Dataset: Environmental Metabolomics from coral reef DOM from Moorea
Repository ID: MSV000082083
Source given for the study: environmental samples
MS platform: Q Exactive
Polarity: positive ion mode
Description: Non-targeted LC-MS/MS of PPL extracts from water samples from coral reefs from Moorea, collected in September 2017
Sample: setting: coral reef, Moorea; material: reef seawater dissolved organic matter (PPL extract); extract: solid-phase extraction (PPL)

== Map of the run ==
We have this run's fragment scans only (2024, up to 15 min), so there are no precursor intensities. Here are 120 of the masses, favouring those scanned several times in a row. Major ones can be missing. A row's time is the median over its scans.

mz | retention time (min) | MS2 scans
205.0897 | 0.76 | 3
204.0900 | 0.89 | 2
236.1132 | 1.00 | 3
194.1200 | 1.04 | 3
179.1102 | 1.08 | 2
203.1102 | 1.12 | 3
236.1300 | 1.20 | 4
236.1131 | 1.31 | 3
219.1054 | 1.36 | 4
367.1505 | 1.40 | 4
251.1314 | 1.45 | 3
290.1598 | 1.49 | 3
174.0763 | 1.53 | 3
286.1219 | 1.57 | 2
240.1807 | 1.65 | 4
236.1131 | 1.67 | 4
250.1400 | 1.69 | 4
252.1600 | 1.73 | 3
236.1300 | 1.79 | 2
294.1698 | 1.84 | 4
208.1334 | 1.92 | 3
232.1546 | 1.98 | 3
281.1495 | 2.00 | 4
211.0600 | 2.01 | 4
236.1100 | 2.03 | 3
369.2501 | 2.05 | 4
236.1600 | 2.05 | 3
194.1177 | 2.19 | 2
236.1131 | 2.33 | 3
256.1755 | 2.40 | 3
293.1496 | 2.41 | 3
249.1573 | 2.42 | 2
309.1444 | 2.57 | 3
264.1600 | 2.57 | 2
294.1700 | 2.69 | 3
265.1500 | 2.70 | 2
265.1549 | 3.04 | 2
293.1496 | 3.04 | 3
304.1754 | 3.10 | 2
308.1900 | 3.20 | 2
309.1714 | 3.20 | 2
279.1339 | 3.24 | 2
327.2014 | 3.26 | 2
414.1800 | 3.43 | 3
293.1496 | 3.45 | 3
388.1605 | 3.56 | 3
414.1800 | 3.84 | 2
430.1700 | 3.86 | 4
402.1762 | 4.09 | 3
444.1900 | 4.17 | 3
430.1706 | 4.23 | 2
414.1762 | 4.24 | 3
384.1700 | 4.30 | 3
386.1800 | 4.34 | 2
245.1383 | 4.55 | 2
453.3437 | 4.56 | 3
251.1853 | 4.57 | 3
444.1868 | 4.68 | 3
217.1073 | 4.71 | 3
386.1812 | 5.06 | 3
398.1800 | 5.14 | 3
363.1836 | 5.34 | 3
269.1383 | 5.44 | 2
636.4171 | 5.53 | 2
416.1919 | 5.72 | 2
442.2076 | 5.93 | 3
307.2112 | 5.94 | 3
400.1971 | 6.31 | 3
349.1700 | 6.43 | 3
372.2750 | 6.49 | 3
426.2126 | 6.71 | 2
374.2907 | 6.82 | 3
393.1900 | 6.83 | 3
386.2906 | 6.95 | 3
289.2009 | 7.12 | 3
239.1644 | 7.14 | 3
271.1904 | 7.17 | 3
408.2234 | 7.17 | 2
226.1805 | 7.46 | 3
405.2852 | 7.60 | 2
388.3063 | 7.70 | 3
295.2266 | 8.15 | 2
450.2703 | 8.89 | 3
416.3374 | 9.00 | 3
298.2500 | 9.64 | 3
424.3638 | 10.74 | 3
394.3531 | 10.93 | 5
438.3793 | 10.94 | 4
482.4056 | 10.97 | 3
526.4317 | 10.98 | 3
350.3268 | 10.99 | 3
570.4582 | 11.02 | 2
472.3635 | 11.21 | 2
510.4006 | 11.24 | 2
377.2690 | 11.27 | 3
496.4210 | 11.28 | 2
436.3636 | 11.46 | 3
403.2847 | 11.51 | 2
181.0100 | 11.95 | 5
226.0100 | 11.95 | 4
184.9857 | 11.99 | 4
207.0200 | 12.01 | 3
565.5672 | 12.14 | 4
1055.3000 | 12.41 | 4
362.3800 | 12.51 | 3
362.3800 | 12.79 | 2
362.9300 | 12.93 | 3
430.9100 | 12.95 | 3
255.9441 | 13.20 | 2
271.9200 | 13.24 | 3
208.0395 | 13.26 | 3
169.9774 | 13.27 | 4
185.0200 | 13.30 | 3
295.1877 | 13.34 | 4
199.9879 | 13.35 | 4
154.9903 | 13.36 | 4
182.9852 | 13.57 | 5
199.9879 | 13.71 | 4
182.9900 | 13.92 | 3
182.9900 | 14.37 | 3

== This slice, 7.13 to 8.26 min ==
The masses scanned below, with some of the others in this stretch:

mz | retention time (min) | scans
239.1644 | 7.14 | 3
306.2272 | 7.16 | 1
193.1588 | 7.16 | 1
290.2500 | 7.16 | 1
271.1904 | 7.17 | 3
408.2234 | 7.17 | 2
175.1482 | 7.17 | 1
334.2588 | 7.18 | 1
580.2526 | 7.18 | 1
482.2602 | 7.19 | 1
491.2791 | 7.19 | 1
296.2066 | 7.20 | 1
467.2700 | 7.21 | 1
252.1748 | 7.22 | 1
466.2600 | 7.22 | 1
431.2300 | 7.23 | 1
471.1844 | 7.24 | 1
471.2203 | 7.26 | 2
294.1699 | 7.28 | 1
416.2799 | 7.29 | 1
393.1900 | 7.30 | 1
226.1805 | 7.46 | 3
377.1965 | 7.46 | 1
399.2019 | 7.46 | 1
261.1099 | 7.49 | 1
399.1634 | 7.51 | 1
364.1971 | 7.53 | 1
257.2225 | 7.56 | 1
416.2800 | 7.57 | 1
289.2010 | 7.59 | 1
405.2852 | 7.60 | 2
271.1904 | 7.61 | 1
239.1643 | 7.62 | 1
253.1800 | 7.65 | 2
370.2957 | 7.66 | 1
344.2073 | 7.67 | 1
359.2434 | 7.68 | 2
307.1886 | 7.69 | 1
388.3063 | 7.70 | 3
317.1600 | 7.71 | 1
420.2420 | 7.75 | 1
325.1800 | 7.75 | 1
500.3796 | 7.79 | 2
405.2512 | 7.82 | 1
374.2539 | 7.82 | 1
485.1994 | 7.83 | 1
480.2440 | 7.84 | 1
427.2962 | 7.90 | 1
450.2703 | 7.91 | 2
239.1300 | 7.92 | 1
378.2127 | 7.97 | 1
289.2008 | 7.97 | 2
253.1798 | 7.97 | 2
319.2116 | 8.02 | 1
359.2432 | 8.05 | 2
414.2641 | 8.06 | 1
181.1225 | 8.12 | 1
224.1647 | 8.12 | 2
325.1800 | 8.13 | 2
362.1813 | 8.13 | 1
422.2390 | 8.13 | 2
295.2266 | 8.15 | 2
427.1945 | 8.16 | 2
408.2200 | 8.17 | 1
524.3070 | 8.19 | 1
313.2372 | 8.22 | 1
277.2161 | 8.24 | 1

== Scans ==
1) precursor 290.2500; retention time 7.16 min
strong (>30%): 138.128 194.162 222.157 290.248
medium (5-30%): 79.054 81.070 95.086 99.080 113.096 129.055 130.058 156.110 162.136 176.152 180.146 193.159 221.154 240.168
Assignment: Low-mass fragments fit 81.070 C6H9+, 79.054 C6H7+.

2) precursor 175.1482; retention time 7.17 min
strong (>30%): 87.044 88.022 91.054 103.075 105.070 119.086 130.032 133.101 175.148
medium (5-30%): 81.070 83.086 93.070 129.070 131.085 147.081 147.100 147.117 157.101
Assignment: The ion is C13H19+.

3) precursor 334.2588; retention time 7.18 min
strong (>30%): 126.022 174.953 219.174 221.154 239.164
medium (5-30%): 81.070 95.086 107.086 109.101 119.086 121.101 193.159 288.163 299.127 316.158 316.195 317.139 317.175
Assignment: C17H36NO5+; most likely C17H32O5 as [M+NH4]+. No structure assigned. Estimated probability 0.75.
Fragment ions:
- 81.070 C6H9+
- 95.086 C7H11+
- 107.086 C8H11+
- 109.101 C8H13+
- 119.086 C9H11+
- 121.101 C9H13+
- 219.174 C15H23O+
- 221.154 C14H21O2+
- 239.164 C14H23O3+

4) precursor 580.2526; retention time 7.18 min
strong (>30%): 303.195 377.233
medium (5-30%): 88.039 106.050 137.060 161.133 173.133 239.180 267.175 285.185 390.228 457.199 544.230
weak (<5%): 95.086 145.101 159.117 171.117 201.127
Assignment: Best ion formula, uncertain: C25H43NO12P+. Estimated probability 0.59.
Fragment ions:
- 88.039 C3H6NO2+
- 95.086 C7H11+
- 106.050 C3H8NO3+
- 137.060 C8H9O2+
- 145.101 C11H13+
- 159.117 C12H15+
- 161.133 C12H17+
- 171.117 C13H15+
- 173.133 C13H17+
- 201.127 C14H17O+
- 239.180 C18H23+
- 267.175 C19H23O+
- 285.185 C19H25O2+
- 303.195 C19H27O3+
- 377.233 C22H33O5+
- 390.228 C22H32NO5+
- 457.199 C22H34O8P+
- 544.230 C25H39NO10P+

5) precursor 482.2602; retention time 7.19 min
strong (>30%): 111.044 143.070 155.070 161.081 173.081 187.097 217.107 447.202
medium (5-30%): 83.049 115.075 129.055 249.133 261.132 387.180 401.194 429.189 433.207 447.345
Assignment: C21H40NO11+; most likely C21H36O11 as [M+NH4]+. No structure assigned. Estimated probability 0.90.
Fragment ions:
- 83.049 C5H7O+
- 111.044 C6H7O2+
- 115.075 C6H11O2+
- 129.055 C6H9O3+
- 143.070 C7H11O3+
- 155.070 C8H11O3+
- 161.081 C7H13O4+
- 173.081 C8H13O4+
- 187.097 C9H15O4+
- 217.107 C10H17O5+
- 249.133 C11H21O6+
- 433.207 C20H33O10+

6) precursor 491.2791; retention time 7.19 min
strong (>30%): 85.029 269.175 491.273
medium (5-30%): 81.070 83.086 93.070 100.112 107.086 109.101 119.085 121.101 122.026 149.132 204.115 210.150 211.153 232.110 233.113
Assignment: Low-mass fragments fit 149.132 C11H17+, 119.085 C9H11+, 109.101 C8H13+, 107.086 C8H11+, 100.112 C6H14N+, 93.070 C7H9+, 85.029 C4H5O2+, 83.086 C6H11+, 81.070 C6H9+.

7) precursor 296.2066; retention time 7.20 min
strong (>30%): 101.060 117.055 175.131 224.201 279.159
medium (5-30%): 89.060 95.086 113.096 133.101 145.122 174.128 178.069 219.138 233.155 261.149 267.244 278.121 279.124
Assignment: The ion is C13H30NO6+. A better scan would help confirm this.

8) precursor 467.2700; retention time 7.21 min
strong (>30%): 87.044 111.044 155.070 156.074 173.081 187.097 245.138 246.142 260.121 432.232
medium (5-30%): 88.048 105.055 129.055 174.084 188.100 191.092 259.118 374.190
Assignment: Neutral losses: H2O + NH3 to 432.232. Low-mass fragments fit 173.081 C8H13O4+, 155.070 C8H11O3+, 129.055 C6H9O3+, 111.044 C6H7O2+, 105.055 C4H9O3+, 87.044 C4H7O2+.

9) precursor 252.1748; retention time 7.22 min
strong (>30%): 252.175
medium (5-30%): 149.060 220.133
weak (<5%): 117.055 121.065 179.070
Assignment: No annotation.

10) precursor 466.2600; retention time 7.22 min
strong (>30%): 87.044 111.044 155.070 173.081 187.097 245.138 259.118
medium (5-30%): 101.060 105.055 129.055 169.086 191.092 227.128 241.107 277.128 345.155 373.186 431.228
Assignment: Low-mass fragments fit 173.081 C8H13O4+, 155.070 C8H11O3+, 129.055 C6H9O3+, 111.044 C6H7O2+, 105.055 C4H9O3+, 101.060 C5H9O2+, 87.044 C4H7O2+.

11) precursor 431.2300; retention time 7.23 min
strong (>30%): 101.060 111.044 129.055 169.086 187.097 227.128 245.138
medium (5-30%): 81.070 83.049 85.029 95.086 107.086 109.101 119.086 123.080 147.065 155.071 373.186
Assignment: C21H35O9+; most likely C21H34O9 as [M+H]+. No structure assigned. Estimated probability 0.83.
Fragment ions:
- 81.070 C6H9+
- 83.049 C5H7O+
- 85.029 C4H5O2+
- 95.086 C7H11+
- 101.060 C5H9O2+
- 107.086 C8H11+
- 109.101 C8H13+
- 111.044 C6H7O2+
- 119.086 C9H11+
- 123.080 C8H11O+
- 129.055 C6H9O3+
- 147.065 C6H11O4+
- 155.071 C8H11O3+
- 169.086 C9H13O3+
- 187.097 C9H15O4+
- 227.128 C12H19O4+
- 245.138 C12H21O5+
- 373.186 C18H29O8+

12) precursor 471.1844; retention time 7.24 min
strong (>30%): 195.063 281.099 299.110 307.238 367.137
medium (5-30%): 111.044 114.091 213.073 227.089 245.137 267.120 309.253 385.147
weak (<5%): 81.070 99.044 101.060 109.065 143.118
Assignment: Low-mass fragments fit 114.091 C6H12NO+, 111.044 C6H7O2+.

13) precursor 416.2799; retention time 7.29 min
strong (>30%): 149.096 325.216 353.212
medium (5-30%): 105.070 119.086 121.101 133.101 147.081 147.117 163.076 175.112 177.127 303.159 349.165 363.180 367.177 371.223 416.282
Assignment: The ion is C25H38NO4+. Estimated probability 0.99.
Fragment ions:
- 105.070 C8H9+
- 119.086 C9H11+
- 121.101 C9H13+
- 133.101 C10H13+
- 147.081 C10H11O+
- 147.117 C11H15+
- 149.096 C10H13O+
- 163.076 C10H11O2+
- 175.112 C12H15O+
- 177.127 C12H17O+
- 303.159 C18H23O4+
- 325.216 C22H29O2+
- 353.212 C23H29O3+
- 371.223 C23H31O4+
- 416.282 C25H38NO4+ precursor

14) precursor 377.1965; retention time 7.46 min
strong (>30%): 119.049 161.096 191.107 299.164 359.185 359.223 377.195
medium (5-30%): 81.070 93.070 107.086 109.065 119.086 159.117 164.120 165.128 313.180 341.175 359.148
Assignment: C21H29O6+; most likely C21H28O6 as [M+H]+. No structure assigned. Estimated probability 0.83.
Fragment ions:
- 81.070 C6H9+
- 93.070 C7H9+
- 107.086 C8H11+
- 109.065 C7H9O+
- 119.049 C8H7O+
- 119.086 C9H11+
- 159.117 C12H15+
- 161.096 C11H13O+
- 164.120 C11H16O+•
- 165.128 C11H17O+
- 191.107 C12H15O2+
- 299.164 C19H23O3+
- 313.180 C20H25O3+
- 341.175 C21H25O4+
- 359.185 C21H27O5+
- 377.195 C21H29O6+ precursor
Ranked candidates for C21H28O6 [M+H]+:
- picrasin B, COC1=C(C)C2CC(=O)OC3CC4C(C)CC(O)C(=O)C4(C)C(C1=O)C32C: 0.19
- COC(=O)C12CCCC3(C(O)OC1)C1CC4=C(CC(=O)O4)C(C)C1CCC23: 0.05
- none of these: 0.76

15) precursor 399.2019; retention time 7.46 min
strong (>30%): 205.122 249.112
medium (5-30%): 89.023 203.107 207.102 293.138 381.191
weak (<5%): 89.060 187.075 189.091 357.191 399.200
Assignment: Best ion formula, uncertain: C20H31O8+. Another ion of the same compound would help confirm this. Estimated probability 0.90.
Fragment ions:
- 89.023 C3H5O3+
- 203.107 C13H15O2+
- 205.122 C13H17O2+
- 207.102 C12H15O3+
- 249.112 C14H17O4+
- 293.138 C16H21O5+
- 381.191 C20H29O7+
- 399.200 C20H31O8+ precursor

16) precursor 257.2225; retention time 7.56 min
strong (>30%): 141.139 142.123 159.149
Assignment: The ion is C14H29N2O2+. Estimated probability 0.98. Likely class: Fatty Acyls.
Fragment ions:
- 141.139 C8H17N2+
- 142.123 C8H16NO+
- 159.149 C8H19N2O+

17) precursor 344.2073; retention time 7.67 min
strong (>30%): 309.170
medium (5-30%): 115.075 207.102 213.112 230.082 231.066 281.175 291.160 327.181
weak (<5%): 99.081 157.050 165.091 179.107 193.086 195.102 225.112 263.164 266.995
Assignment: C17H30NO6+; most likely C17H26O6 as [M+NH4]+. No structure assigned. Estimated probability 0.98.
Fragment ions:
- 115.075 C6H11O2+
- 165.091 C10H13O2+
- 213.112 C11H17O4+
- 281.175 C16H25O4+
- 291.160 C17H23O4+
- 309.170 C17H25O5+
- 327.181 C17H27O6+

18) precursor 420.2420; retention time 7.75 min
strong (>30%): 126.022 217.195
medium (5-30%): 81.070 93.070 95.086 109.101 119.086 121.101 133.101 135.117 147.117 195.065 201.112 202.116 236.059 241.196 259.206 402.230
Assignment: C20H38NO6S+; most likely C20H37NO6S as [M+H]+. No structure assigned. Estimated probability 0.77.
Fragment ions:
- 81.070 C6H9+
- 93.070 C7H9+
- 95.086 C7H11+
- 109.101 C8H13+
- 119.086 C9H11+
- 121.101 C9H13+
- 126.022 C2H8NO3S+
- 133.101 C10H13+
- 135.117 C10H15+
- 147.117 C11H15+
- 195.065 C10H11O4+
- 201.112 C10H17O4+
- 217.195 C16H25+
- 236.059 C8H14NO5S+
- 241.196 C18H25+
- 259.206 C18H27O+

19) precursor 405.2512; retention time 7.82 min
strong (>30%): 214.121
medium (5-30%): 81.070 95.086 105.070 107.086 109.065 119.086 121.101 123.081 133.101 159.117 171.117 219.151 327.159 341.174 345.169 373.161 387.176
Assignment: The ion is C24H34N2NaO2+. Estimated probability 0.96.
Fragment ions:
- 81.070 C6H9+
- 95.086 C7H11+
- 105.070 C8H9+
- 107.086 C8H11+
- 109.065 C7H9O+
- 119.086 C9H11+
- 121.101 C9H13+
- 123.081 C8H11O+
- 133.101 C10H13+
- 159.117 C12H15+
- 171.117 C13H15+
- 214.121 C12H17NNaO+

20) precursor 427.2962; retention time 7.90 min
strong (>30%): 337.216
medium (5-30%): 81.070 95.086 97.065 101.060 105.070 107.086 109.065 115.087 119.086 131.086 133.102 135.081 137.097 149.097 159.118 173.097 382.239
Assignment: Candidate ion formulas, none certain: C26H39N2O3+, score 0.52. Top candidate: [M+H]+ of C26H38N2O3. If C26H39N2O3+: fragment formulas: 382.239 C24H32NO3+, 337.216 C23H29O2+, 173.097 C12H13O+, 159.118 C12H15+, 149.097 C10H13O+, 137.097 C9H13O+, 135.081 C9H11O+, 133.102 C10H13+, 131.086 C10H11+, 119.086 C9H11+, 115.087 C5H11N2O+, 109.065 C7H9O+, 107.086 C8H11+, 105.070 C8H9+, 101.060 C5H9O2+, 97.065 C6H9O+, 95.086 C7H11+, 81.070 C6H9+.

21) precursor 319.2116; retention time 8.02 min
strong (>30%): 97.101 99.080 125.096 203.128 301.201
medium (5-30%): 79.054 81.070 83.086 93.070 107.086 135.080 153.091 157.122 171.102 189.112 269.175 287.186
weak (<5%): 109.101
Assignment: C16H31O6+; most likely C16H30O6 as [M+H]+. No structure assigned. Estimated probability 0.98. Likely class: Fatty Acyls.
Fragment ions:
- 79.054 C6H7+
- 81.070 C6H9+
- 83.086 C6H11+
- 93.070 C7H9+
- 97.101 C7H13+
- 99.080 C6H11O+
- 107.086 C8H11+
- 109.101 C8H13+
- 125.096 C8H13O+
- 135.080 C9H11O+
- 153.091 C9H13O2+
- 157.122 C9H17O2+
- 171.102 C9H15O3+
- 189.112 C9H17O4+
- 203.128 C10H19O4+
- 269.175 C15H25O4+
- 287.186 C15H27O5+
- 301.201 C16H29O5+

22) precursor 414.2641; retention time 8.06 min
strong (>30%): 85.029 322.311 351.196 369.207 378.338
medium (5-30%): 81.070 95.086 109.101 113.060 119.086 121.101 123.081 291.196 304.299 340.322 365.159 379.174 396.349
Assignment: Best ion formula, uncertain: C25H36NO4+. Estimated probability 0.59.
Fragment ions:
- 81.070 C6H9+
- 85.029 C4H5O2+
- 95.086 C7H11+
- 109.101 C8H13+
- 113.060 C6H9O2+
- 119.086 C9H11+
- 121.101 C9H13+
- 123.081 C8H11O+
- 291.196 C18H27O3+
- 351.196 C23H27O3+
- 369.207 C23H29O4+

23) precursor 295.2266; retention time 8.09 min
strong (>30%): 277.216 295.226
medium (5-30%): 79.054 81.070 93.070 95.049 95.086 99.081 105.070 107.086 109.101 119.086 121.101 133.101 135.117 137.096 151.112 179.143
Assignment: The ion is C18H31O3+. Estimated probability 1.00.
Fragment ions:
- 79.054 C6H7+
- 81.070 C6H9+
- 93.070 C7H9+
- 95.049 C6H7O+
- 95.086 C7H11+
- 99.081 C6H11O+
- 105.070 C8H9+
- 107.086 C8H11+
- 109.101 C8H13+
- 119.086 C9H11+
- 121.101 C9H13+
- 133.101 C10H13+
- 135.117 C10H15+
- 137.096 C9H13O+
- 151.112 C10H15O+
- 179.143 C12H19O+
- 277.216 C18H29O2+
- 295.226 C18H31O3+ precursor

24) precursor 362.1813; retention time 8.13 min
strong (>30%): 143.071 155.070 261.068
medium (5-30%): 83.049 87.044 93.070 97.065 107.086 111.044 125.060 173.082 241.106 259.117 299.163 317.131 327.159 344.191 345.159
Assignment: C16H28NO8+; most likely C16H24O8 as [M+NH4]+. No structure assigned. Estimated probability 0.92.
Fragment ions:
- 83.049 C5H7O+
- 87.044 C4H7O2+
- 93.070 C7H9+
- 97.065 C6H9O+
- 107.086 C8H11+
- 111.044 C6H7O2+
- 125.060 C7H9O2+
- 143.071 C7H11O3+
- 155.070 C8H11O3+
- 259.117 C12H19O6+
Ranked candidates for C16H24O8 [M+NH4]+:
- CC1CC(=O)OC(C)CC(=O)OC(C)CC(=O)OC(C)CC(=O)O1: 0.53
- none of these: 0.47

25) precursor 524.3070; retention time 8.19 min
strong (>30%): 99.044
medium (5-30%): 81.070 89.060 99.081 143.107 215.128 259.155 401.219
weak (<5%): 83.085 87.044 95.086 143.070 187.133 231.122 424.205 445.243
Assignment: C24H46NO11+; most likely C24H42O11 as [M+NH4]+. No structure assigned. Estimated probability 0.94.
Fragment ions:
- 81.070 C6H9+
- 89.060 C4H9O2+
- 99.044 C5H7O2+
- 99.081 C6H11O+
- 143.107 C8H15O2+
- 187.133 C10H19O3+
- 215.128 C11H19O4+
- 259.155 C13H23O5+

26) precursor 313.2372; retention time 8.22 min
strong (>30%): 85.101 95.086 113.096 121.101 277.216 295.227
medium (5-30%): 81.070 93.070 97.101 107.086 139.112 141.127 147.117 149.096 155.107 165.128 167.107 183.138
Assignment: The ion is C18H33O4+. Estimated probability 0.99.
Fragment ions:
- 81.070 C6H9+
- 85.101 C6H13+
- 93.070 C7H9+
- 95.086 C7H11+
- 97.101 C7H13+
- 107.086 C8H11+
- 113.096 C7H13O+
- 121.101 C9H13+
- 139.112 C9H15O+
- 141.127 C9H17O+
- 147.117 C11H15+
- 149.096 C10H13O+
- 155.107 C9H15O2+
- 165.128 C11H17O+
- 167.107 C10H15O2+
- 183.138 C11H19O2+
- 277.216 C18H29O2+
- 295.227 C18H31O3+

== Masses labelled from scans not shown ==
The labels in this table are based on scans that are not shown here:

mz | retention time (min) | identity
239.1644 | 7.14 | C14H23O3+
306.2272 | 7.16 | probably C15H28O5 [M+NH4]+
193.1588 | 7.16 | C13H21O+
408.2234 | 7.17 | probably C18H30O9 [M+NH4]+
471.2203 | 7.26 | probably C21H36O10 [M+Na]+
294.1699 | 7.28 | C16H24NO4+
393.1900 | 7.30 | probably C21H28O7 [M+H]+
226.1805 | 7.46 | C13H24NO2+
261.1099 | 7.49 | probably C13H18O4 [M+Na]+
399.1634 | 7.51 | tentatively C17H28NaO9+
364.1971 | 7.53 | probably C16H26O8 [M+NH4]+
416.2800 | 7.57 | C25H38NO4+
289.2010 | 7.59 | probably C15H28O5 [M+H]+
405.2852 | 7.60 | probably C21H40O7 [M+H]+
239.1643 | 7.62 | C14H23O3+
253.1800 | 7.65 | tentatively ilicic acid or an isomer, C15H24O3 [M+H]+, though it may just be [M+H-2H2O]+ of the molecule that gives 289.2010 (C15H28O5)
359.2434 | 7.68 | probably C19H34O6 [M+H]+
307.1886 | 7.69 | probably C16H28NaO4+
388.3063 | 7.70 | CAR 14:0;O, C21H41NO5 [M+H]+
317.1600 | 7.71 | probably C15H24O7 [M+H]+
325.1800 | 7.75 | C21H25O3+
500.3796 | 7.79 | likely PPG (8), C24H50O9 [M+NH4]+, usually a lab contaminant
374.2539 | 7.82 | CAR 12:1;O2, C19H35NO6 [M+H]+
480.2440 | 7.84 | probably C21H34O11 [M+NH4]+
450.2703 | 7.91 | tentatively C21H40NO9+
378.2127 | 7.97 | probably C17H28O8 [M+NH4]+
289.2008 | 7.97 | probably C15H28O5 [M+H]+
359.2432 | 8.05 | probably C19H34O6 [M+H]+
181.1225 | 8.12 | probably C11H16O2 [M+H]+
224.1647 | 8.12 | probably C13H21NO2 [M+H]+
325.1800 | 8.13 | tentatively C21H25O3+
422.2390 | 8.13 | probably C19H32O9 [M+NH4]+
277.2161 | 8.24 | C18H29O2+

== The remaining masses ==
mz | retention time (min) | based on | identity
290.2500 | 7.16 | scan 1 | no label
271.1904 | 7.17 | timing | probably [M+H-H2O]+ of the molecule that gives 306.2272 (C15H28O5)
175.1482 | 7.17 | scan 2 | probably C13H19+
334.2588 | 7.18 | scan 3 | probably C17H32O5 [M+NH4]+
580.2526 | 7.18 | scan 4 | tentatively C25H43NO12P+
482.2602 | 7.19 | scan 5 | probably C21H36O11 [M+NH4]+
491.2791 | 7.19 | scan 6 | no label
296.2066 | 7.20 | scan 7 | probably C13H30NO6+
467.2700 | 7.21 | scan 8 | no label
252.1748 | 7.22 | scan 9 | no label
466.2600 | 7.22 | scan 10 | no label
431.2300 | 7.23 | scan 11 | probably C21H34O9 [M+H]+
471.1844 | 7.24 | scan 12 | no label
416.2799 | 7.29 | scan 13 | C25H38NO4+
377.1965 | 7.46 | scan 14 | probably C21H28O6 [M+H]+
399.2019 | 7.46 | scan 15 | tentatively C20H31O8+
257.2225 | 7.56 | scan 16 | C14H29N2O2+
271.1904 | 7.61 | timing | probably [M+H-H2O]+ of the molecule that gives 289.2010 (C15H28O5)
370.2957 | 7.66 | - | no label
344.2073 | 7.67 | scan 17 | probably C17H26O6 [M+NH4]+
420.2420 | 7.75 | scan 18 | probably C20H37NO6S [M+H]+
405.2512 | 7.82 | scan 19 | C24H34N2NaO2+
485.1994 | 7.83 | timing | probably [M+Na]+ of the molecule that gives 480.2440 (C21H34O11)
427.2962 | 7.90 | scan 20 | no label
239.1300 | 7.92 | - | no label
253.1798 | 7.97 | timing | probably [M+H-2H2O]+ of the molecule that gives 289.2008 (C15H28O5)
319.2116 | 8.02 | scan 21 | probably C16H30O6 [M+H]+
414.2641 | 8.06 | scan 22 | tentatively C25H36NO4+
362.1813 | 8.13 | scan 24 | probably C16H24O8 [M+NH4]+
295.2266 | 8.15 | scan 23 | C18H31O3+
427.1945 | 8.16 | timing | probably [M+Na]+ of the molecule that gives 422.2390 (C19H32O9)
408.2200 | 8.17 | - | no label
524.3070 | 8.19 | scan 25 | probably C24H42O11 [M+NH4]+
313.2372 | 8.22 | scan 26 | C18H33O4+

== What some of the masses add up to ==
- At 7.16 min, 2 masses probably come from one molecule, C15H28O5: 306.2272 [M+NH4]+ and 271.1904 [M+H-H2O]+.
- At 7.59 min, 2 masses probably come from one molecule, C15H28O5: 289.2010 [M+H]+ and 271.1904 [M+H-H2O]+.
- At 7.84 min, 2 masses probably come from one molecule, C21H34O11: 480.2440 [M+NH4]+ and 485.1994 [M+Na]+.
- At 7.97 min, 2 masses probably come from one molecule, C15H28O5: 289.2008 [M+H]+ and 253.1798 [M+H-2H2O]+.
- At 8.13 min, 2 masses probably come from one molecule, C19H32O9: 422.2390 [M+NH4]+ and 427.1945 [M+Na]+.